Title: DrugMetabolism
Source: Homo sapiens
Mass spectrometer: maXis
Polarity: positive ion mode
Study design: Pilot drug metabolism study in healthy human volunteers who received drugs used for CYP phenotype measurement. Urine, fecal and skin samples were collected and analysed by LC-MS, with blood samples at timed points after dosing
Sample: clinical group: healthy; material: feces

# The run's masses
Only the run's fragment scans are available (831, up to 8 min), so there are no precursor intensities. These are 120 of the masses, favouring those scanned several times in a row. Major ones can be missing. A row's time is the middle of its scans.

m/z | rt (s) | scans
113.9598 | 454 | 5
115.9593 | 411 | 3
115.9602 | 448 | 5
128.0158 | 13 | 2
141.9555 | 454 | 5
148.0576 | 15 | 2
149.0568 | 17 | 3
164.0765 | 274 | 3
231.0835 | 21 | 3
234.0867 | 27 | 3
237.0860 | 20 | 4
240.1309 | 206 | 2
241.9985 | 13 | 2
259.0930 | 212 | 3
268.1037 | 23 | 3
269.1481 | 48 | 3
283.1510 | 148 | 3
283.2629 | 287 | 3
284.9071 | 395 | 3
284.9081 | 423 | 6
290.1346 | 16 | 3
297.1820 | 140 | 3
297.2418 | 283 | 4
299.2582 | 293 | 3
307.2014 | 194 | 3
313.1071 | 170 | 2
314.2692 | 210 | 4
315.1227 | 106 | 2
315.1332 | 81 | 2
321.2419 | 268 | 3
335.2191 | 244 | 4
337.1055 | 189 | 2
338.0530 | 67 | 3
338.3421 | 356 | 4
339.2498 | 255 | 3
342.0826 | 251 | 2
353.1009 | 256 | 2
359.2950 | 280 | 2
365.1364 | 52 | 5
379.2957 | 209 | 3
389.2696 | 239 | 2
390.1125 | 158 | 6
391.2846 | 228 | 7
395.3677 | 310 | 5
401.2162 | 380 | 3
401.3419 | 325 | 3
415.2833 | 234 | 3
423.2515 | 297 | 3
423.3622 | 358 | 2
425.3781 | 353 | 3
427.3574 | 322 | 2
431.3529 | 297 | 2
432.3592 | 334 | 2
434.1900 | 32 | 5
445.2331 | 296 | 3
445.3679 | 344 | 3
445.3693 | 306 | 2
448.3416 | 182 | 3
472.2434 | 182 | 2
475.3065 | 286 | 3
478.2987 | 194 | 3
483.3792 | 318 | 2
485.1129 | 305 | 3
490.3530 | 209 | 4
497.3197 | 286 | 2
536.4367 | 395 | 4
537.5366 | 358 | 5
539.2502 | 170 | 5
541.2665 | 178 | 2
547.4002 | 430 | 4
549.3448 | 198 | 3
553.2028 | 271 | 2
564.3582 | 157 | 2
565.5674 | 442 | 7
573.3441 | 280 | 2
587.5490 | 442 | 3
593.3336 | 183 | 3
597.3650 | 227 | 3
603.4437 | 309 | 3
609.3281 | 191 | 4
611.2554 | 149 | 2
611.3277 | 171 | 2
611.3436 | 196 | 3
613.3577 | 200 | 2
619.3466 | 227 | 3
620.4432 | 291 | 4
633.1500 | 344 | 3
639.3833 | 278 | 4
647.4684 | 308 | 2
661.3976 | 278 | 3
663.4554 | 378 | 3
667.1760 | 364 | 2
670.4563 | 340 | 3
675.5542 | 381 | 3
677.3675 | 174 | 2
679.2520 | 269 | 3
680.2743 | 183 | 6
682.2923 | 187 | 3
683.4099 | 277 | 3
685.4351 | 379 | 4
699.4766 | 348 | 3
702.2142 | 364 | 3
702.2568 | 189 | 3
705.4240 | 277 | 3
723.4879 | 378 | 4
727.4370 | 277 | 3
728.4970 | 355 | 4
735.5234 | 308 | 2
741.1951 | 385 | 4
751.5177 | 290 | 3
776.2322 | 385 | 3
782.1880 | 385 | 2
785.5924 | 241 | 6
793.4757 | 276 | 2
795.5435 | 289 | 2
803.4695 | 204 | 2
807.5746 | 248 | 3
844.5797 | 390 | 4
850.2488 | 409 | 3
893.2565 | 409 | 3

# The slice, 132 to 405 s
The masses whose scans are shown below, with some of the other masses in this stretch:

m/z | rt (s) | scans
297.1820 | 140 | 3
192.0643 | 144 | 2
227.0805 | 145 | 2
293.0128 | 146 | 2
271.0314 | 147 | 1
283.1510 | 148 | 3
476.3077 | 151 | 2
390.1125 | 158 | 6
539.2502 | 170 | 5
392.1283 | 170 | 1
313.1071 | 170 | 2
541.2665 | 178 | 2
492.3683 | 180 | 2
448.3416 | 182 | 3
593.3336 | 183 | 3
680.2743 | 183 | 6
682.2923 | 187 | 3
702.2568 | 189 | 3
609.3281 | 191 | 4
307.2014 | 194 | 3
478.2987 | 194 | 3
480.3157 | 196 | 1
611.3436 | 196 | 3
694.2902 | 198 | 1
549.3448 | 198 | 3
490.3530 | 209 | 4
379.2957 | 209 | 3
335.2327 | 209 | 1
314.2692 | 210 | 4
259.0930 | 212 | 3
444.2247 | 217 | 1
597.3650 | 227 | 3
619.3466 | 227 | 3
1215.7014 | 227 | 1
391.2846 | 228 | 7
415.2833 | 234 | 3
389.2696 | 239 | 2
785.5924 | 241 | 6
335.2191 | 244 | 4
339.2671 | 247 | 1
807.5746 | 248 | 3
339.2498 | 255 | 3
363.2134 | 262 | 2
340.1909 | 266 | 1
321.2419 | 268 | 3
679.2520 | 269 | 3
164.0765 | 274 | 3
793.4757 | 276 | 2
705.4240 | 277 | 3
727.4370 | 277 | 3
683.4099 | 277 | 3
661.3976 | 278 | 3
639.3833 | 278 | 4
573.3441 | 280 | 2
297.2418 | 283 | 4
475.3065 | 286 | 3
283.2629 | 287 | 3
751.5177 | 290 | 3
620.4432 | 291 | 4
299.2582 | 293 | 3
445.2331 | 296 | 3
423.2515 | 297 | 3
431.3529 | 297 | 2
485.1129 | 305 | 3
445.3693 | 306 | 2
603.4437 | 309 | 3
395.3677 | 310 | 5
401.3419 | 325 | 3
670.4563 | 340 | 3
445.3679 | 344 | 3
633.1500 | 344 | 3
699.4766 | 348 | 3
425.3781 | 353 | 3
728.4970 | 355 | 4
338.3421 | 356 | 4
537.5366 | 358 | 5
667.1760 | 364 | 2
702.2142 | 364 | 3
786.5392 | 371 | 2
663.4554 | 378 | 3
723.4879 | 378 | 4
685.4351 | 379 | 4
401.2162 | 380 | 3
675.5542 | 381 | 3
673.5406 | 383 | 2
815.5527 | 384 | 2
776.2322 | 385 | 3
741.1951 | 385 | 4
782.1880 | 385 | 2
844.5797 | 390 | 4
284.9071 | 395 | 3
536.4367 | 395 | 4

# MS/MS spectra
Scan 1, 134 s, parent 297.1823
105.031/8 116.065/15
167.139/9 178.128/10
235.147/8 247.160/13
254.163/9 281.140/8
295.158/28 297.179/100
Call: Ion formula probably C15H25N2O4+. A better scan would help confirm this.

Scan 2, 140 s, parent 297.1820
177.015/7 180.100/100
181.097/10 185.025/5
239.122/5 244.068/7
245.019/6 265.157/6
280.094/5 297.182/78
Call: C15H25N2O4+; most likely C15H24N2O4 as [M+H]+. No structure assigned. A better scan would help confirm this. Estimated probability 0.73.
Peak formulas, by exact mass:
- 180.100 C10H14NO2+
- 181.097 C9H13N2O2+
- 297.182 C15H25N2O4+ precursor

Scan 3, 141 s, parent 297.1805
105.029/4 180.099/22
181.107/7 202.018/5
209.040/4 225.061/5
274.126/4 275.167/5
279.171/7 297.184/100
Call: Precursor loses H2O to 279.171. Formula candidates: C15H25N2O4+, score 0.69; C13H30O5P+, score 0.11. The first would be C15H24N2O4 as [M+H]+. Assuming C15H25N2O4+: assigned product ions: 279.171 C15H23N2O3+, 180.099 C10H14NO2+, 105.029 C2H5N2O3+.

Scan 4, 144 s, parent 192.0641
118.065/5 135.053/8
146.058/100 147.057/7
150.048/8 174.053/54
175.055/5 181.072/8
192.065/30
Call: Likely (2-oxo-2,3-dihydro-1H-indol-3-yl)acetic acid, O=C(O)CC1C(O)=Nc2ccccc21 (C10H9NO3, [M+H]+). Estimated probability 0.76. Class: Indoles and derivatives.
Peak formulas, by exact mass:
- 118.065 C8H8N+
- 146.058 C9H8NO+
- 174.053 C10H8NO2+
- 192.065 C10H10NO3+ precursor
Chance of each structure for C10H9NO3 [M+H]+:
- (2-oxo-2,3-dihydro-1H-indol-3-yl)acetic acid, O=C(O)CC1C(O)=Nc2ccccc21 (76%)
- 4-hydroxy-1,2-dihydroquinoline-2-carboxylic acid, O=C(O)C1C=C(O)c2ccccc2N1 (3%)
- not listed (21%)

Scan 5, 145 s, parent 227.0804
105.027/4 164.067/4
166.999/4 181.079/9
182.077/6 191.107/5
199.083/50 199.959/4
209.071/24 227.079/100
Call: Ion formula probably C13H11N2O2+.

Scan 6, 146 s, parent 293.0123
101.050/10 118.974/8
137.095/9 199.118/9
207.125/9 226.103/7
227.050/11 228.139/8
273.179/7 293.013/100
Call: The ion is C9H10N4NaO2S2+. This ion alone may not settle the call.

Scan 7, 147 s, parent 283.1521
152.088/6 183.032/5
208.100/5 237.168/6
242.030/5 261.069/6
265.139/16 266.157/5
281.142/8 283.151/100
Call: Ion formula probably C15H23O5+. A better scan would help confirm this.

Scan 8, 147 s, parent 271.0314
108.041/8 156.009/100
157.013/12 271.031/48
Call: [M+H]+ of sulfamethizole (C9H10N4O2S2); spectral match. Cc1nnc(NS(=O)(=O)c2ccc(N)cc2)s1 A positional isomer or stereoisomer could give the same spectrum.

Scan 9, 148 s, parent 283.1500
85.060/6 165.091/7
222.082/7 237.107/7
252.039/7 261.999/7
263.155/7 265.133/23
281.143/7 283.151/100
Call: Ion formula probably C13H24NaO5+. A better scan would help confirm this.

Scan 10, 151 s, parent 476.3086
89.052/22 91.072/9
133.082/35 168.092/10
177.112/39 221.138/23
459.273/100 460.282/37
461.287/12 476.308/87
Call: Likely decaethylene glycol, OCCOCCOCCOCCOCCOCCOCCOCCOCCOCCO (C20H42O11, [M+NH4]+). A better scan would help confirm this. Estimated probability 0.79.
Peak formulas, by exact mass:
- 177.112 C8H17O4+ (*CCOCCOCCOCCO)
- 221.138 C10H21O5+ (*CCOCCOCCOCCOCCO)
- 459.273 C20H43O11+
- 476.308 C20H46NO11+ precursor
Chance of each structure for C20H42O11 [M+NH4]+:
- decaethylene glycol, OCCOCCOCCOCCOCCOCCOCCOCCOCCOCCO (79%)
- not listed (21%)

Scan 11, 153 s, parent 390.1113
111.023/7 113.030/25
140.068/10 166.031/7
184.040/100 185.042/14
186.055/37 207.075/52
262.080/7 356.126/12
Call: [M+H]+ of C18H19N3O5S; probably cefprozil, CC=CC1=C(C(=O)O)N2C(=O)C(NC(=O)C(N)c3ccc(O)cc3)C2SC1 or a near isomer. Estimated probability 0.74. Class: Lactams.
Peak formulas, by exact mass:
- 166.031 C8H8NOS+
- 207.075 C10H11N2O3+
- 262.080 C12H12N3O4+

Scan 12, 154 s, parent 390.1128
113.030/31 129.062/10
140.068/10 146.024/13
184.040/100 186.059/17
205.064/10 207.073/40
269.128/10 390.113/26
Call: Tentatively cefprozil, CC=CC1=C(C(=O)O)N2C(=O)C(NC(=O)C(N)c3ccc(O)cc3)C2SC1 or a related isomer (C18H19N3O5S, [M+H]+). Estimated probability 0.56. Class: Lactams.
Peak formulas, by exact mass:
- 140.068 C7H10NO2+
- 186.059 C8H12NO2S+
- 269.128 C16H17N2O2+
- 390.113 C18H20N3O5S+ precursor

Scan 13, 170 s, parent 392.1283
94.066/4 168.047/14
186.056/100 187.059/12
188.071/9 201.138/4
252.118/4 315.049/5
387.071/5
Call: Formula candidates: C18H22N3O5S+, score 0.57. The first would be C18H21N3O5S as [M+H]+. Assuming C18H22N3O5S+: assigned product ions: 252.118 C12H18N3OS+, 201.138 C13H17N2+, 188.071 C11H10NO2+, 186.056 C8H12NO2S+, 168.047 C8H10NOS+, 94.066 C6H8N+.

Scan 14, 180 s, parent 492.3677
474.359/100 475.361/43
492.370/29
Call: C29H50NO5+; most likely C29H49NO5 as [M+H]+. No structure assigned. Estimated probability 0.86. Class: Steroids and steroid derivatives.
Peak formulas, by exact mass:
- 474.359 C29H48NO4+
- 492.370 C29H50NO5+ precursor

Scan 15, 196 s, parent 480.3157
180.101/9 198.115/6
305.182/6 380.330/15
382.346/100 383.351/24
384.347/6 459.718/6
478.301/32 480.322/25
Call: Formula candidates: C27H46NO4S+, score 0.14.

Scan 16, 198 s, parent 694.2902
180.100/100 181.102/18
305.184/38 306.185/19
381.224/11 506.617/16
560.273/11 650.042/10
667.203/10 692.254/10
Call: Formula candidates: C30H48NO17+, score 0.19.

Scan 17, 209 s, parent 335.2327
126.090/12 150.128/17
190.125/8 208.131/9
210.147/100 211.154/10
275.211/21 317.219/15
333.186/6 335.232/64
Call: Ion formula probably C19H31N2O3+. Estimated probability 0.80.
Peak formulas, by exact mass:
- 126.090 C7H12NO+
- 150.128 C10H16N+
- 208.131 C12H18NO2+
- 210.147 C12H20NO2+
- 275.211 C17H27N2O+
- 317.219 C19H29N2O2+
- 335.232 C19H31N2O3+ precursor

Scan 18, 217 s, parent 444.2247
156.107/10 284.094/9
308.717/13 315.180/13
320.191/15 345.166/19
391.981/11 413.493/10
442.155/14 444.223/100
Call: C25H31N3NaO3+; most likely C25H31N3O3 as [M+Na]+. No structure assigned. This ion alone may not settle the call. Estimated probability 0.89.
Peak formulas, by exact mass:
- 315.180 C20H24N2Na+
- 444.223 C25H31N3NaO3+ precursor

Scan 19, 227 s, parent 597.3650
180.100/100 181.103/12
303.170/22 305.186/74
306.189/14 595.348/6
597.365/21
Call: Likely Stercobilinogen, CCC1C(=O)NC(Cc2[nH]c(Cc3[nH]c(CC4NC(=O)C(C)C4CC)c(C)c3CCC(=O)O)c(CCC(=O)O)c2C)C1C (C33H48N4O6, [M+H]+). Estimated probability 0.72. Class: Tetrapyrroles and derivatives.
Peak formulas, by exact mass:
- 180.100 C10H14NO2+
- 597.365 C33H49N4O6+ precursor
Chance of each structure for C33H48N4O6 [M+H]+:
- Stercobilinogen, CCC1C(=O)NC(Cc2[nH]c(Cc3[nH]c(CC4NC(=O)C(C)C4CC)c(C)c3CCC(=O)O)c(CCC(=O)O)c2C)C1C (72%)
- not listed (28%)

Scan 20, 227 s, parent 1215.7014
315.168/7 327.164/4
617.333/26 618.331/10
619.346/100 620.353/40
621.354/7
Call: Comes out with scan 19, and together they fit one molecule, C33H48N4O6, as [M+H]+ there and [2M+Na]+ here. The ion is then C66H96N8NaO12+.

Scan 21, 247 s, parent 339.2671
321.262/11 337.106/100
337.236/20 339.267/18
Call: Ion formula probably C24H35O+. This ion alone may not settle the call. Much of the strong signal is not assigned to this ion.

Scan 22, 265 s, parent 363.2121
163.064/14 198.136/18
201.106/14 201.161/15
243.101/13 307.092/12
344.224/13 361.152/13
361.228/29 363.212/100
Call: The ion is C19H32NaO5+. This ion alone may not settle the call.

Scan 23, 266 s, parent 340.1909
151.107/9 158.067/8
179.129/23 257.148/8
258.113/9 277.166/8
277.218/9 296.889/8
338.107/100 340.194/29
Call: Ion formula probably C21H26NO3+. A better scan would help confirm this. Much of the strong signal is not assigned to this ion.

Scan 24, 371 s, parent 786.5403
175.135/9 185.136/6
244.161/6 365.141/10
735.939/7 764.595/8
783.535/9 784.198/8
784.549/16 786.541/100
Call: Ion formula probably C46H77NO7P+. This ion alone may not settle the call.

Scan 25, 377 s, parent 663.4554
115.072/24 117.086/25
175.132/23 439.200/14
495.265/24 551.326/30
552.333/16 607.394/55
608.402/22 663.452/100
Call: Tentatively Tris(2,4-di-tert-butylphenyl)phosphate, CC(C)(C)c1ccc(OP(=O)(Oc2ccc(C(C)(C)C)cc2C(C)(C)C)Oc2ccc(C(C)(C)C)cc2C(C)(C)C)c(C(C)(C)C)c1 or a related isomer (C42H63O4P, [M+H]+).

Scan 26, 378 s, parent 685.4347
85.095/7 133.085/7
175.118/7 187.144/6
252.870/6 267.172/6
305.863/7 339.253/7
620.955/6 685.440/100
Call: Elutes with scan 25, and the two masses fit one molecule, C42H63O4P, as [M+H]+ there and [M+Na]+ here. That would make the ion C42H63NaO4P+.

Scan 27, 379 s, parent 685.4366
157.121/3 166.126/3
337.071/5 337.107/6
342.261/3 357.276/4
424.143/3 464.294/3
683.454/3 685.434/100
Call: Elutes with scan 25, and the two masses fit one molecule, C42H63O4P, as [M+H]+ there and [M+Na]+ here. The ion is then C42H63NaO4P+.

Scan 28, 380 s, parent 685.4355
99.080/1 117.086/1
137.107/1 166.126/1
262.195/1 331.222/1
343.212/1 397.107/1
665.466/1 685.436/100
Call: Elutes with scan 25, and the two masses fit one molecule, C42H63O4P, as [M+H]+ there and [M+Na]+ here. So this ion is probably C42H63NaO4P+.

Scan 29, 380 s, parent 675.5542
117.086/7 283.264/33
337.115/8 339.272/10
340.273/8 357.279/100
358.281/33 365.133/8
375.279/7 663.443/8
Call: Ion formula probably C42H75O6+. Estimated probability 0.77.
Peak formulas, by exact mass:
- 283.264 C18H35O2+
- 357.279 C24H37O2+

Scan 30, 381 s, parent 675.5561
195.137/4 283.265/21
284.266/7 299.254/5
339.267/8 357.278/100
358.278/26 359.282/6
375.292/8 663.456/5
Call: C42H75O6+; most likely C42H74O6 as [M+H]+. No structure assigned. Estimated probability 0.77.
Peak formulas, by exact mass:
- 195.137 C12H19O2+
- 283.265 C18H35O2+
- 299.254 C18H35O3+
- 339.267 C24H35O+
- 357.278 C24H37O2+
Chance of each structure for C42H74O6 [M+H]+:
- CCCCCCC(O)CCCCCCCCCCC(=O)OC1CCC2(C)C(CCC3C2CC(O)C2(C)C(C(C)CCC(=O)O)CCC32)C1 (in silico) (9%)
- CCCCCCC(O)CCCCCCCCCCC(=O)OC1CCC2(C)C(C1)CC(O)C1C2CCC2(C)C(C(C)CCC(=O)O)CCC12 (in silico) (6%)
- CCCCCCC(CCCCCCCCCCC(=O)O)OC(=O)CCC(C)C1CCC2C3CCC4CC(O)CCC4(C)C3CC(O)C12C (in silico) (3%)
- not listed (82%)

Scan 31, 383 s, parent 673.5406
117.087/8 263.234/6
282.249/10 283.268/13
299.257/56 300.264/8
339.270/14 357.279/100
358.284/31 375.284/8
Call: Ion formula probably C42H73O6+. Estimated probability 0.80.
Peak formulas, by exact mass:
- 263.234 C18H31O+
- 299.257 C18H35O3+
- 339.270 C24H35O+
- 357.279 C24H37O2+
- 375.284 C24H39O3+

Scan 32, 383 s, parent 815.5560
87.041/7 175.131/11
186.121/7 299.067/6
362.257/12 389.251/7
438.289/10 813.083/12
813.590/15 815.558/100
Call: Ion formula probably C46H81NaO8P+. This ion alone may not settle the call.

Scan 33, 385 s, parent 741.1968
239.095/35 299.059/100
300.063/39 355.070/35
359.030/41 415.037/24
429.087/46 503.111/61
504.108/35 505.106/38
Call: Likely siloxane background ion. Estimated probability 0.95.

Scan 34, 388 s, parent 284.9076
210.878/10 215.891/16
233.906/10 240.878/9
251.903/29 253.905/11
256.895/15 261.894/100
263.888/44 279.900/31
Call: Likely inorganic or metal-containing ion. A better scan would help confirm this. Estimated probability 0.59.

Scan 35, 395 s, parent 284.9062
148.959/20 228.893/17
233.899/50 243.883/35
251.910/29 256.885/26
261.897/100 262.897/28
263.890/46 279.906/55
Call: Likely inorganic or metal-containing ion. Estimated probability 0.80.

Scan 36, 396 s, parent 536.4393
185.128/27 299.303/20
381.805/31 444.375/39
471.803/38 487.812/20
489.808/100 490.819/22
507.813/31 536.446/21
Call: Unknown.

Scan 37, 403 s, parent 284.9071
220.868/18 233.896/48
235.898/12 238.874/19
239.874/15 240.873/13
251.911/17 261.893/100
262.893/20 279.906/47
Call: Likely inorganic or metal-containing ion. Estimated probability 0.80.

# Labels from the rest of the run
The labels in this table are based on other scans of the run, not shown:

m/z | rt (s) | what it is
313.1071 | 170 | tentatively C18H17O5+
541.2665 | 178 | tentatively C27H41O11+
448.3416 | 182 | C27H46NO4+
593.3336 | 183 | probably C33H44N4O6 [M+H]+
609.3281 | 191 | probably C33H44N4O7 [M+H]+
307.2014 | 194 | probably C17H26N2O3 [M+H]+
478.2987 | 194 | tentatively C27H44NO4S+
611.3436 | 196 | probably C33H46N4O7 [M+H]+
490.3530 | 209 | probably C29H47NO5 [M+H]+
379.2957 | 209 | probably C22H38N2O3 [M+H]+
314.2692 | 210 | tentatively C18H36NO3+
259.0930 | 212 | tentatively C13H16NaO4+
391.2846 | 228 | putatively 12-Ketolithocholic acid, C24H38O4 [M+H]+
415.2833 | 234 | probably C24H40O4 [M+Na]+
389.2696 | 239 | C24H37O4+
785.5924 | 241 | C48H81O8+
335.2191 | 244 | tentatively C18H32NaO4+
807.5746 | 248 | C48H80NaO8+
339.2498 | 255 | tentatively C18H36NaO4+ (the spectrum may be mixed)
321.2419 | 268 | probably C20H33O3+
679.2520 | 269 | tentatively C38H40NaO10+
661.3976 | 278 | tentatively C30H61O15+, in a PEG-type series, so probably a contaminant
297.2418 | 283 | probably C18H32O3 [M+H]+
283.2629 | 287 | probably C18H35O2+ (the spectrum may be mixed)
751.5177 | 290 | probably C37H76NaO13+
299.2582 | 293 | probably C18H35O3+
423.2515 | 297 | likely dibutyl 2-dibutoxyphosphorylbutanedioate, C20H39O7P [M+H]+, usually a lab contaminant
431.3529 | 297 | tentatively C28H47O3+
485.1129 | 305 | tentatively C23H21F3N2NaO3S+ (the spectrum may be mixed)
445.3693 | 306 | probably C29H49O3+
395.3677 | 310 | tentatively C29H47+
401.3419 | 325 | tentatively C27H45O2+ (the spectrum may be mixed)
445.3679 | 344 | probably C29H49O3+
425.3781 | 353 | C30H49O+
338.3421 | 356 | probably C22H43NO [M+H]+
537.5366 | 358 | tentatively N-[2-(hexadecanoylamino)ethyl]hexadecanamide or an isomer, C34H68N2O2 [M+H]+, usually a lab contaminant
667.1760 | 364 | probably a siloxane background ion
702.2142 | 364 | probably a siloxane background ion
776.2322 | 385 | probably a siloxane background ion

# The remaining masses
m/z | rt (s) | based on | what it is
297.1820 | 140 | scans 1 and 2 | probably C15H24N2O4 [M+H]+
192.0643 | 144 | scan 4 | likely (2-oxo-2,3-dihydro-1H-indol-3-yl)acetic acid, C10H9NO3 [M+H]+
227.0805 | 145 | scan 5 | tentatively C13H11N2O2+
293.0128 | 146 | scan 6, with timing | probably [M+Na]+ of the molecule that gives 271.0314 (putatively sulfamethizole), often an added standard
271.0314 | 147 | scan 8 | putatively sulfamethizole, C9H10N4O2S2 [M+H]+, often an added standard
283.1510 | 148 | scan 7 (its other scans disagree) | tentatively C15H23O5+
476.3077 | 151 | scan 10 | likely decaethylene glycol, C20H42O11 [M+NH4]+, usually a lab contaminant
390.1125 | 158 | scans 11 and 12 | likely cefprozil or an isomer, C18H19N3O5S [M+H]+
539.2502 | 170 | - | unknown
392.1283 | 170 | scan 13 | unknown
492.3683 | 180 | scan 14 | probably C29H49NO5 [M+H]+
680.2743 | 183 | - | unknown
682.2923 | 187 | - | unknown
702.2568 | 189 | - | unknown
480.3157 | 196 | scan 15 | unknown
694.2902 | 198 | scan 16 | unknown
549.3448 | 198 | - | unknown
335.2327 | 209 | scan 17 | tentatively C19H31N2O3+
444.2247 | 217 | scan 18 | probably C25H31N3O3 [M+Na]+
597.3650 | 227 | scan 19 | likely Stercobilinogen, C33H48N4O6 [M+H]+
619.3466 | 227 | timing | probably [M+Na]+ of the molecule that gives 597.3650 (likely Stercobilinogen)
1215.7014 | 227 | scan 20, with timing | probably [2M+Na]+ of the molecule that gives 597.3650 (likely Stercobilinogen)
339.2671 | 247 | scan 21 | tentatively C24H35O+ (the spectrum may be mixed)
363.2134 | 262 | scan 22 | probably C19H32NaO5+
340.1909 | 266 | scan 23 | tentatively C21H26NO3+ (the spectrum may be mixed)
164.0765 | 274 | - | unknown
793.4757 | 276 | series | likely an ethoxylated polymer, in a series 44.026 Da apart in neutral mass
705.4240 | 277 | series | likely an ethoxylated polymer, in a series 44.026 Da apart in neutral mass
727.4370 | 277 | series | likely an ethoxylated polymer, in a series 44.026 Da apart in neutral mass
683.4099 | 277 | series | likely an ethoxylated polymer, in a series 44.026 Da apart in neutral mass
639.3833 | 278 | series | likely an ethoxylated polymer, in a series 44.026 Da apart in neutral mass
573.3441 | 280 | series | likely an ethoxylated polymer, in a series 44.026 Da apart in neutral mass
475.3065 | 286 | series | likely an ethoxylated polymer, in a series 44.026 Da apart in neutral mass
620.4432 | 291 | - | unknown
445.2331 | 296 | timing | probably [M+Na]+ of the molecule that gives 423.2515 (likely dibutyl 2-dibutoxyphosphorylbutanedioate), usually a lab contaminant
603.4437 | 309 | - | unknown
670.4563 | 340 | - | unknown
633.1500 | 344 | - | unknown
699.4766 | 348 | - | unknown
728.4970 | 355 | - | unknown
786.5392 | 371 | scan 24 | tentatively C46H77NO7P+
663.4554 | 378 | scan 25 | tentatively Tris(2,4-di-tert-butylphenyl)phosphate or an isomer, C42H63O4P [M+H]+, usually a lab contaminant
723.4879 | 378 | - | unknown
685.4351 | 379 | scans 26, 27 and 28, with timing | probably [M+Na]+ of the molecule that gives 663.4554 (tentatively Tris(2,4-di-tert-butylphenyl)phosphate or an isomer), usually a lab contaminant
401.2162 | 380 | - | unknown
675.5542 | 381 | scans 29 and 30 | probably C42H74O6 [M+H]+
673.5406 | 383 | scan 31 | tentatively C42H73O6+
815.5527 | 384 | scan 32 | tentatively C46H81NaO8P+
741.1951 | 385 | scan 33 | probably a siloxane background ion
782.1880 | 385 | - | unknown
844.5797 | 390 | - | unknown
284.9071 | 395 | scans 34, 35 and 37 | probably an inorganic or metal-containing ion
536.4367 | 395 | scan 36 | unknown

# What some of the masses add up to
- At 147 s, 2 masses probably come from one molecule, putatively sulfamethizole (C9H10N4O2S2), often an added standard: 271.0314 [M+H]+ and 293.0128 [M+Na]+.
- At 227 s, 3 masses probably come from one molecule, likely Stercobilinogen (C33H48N4O6): 597.3650 [M+H]+, 619.3466 [M+Na]+ and 1215.7014 [2M+Na]+.
- At 297 s, 2 masses probably come from one molecule, likely dibutyl 2-dibutoxyphosphorylbutanedioate (C20H39O7P), usually a lab contaminant: 423.2515 [M+H]+ and 445.2331 [M+Na]+.
- At 378 s, 2 masses probably come from one molecule, tentatively Tris(2,4-di-tert-butylphenyl)phosphate or an isomer (C42H63O4P), usually a lab contaminant: 663.4554 [M+H]+ and 685.4351 [M+Na]+.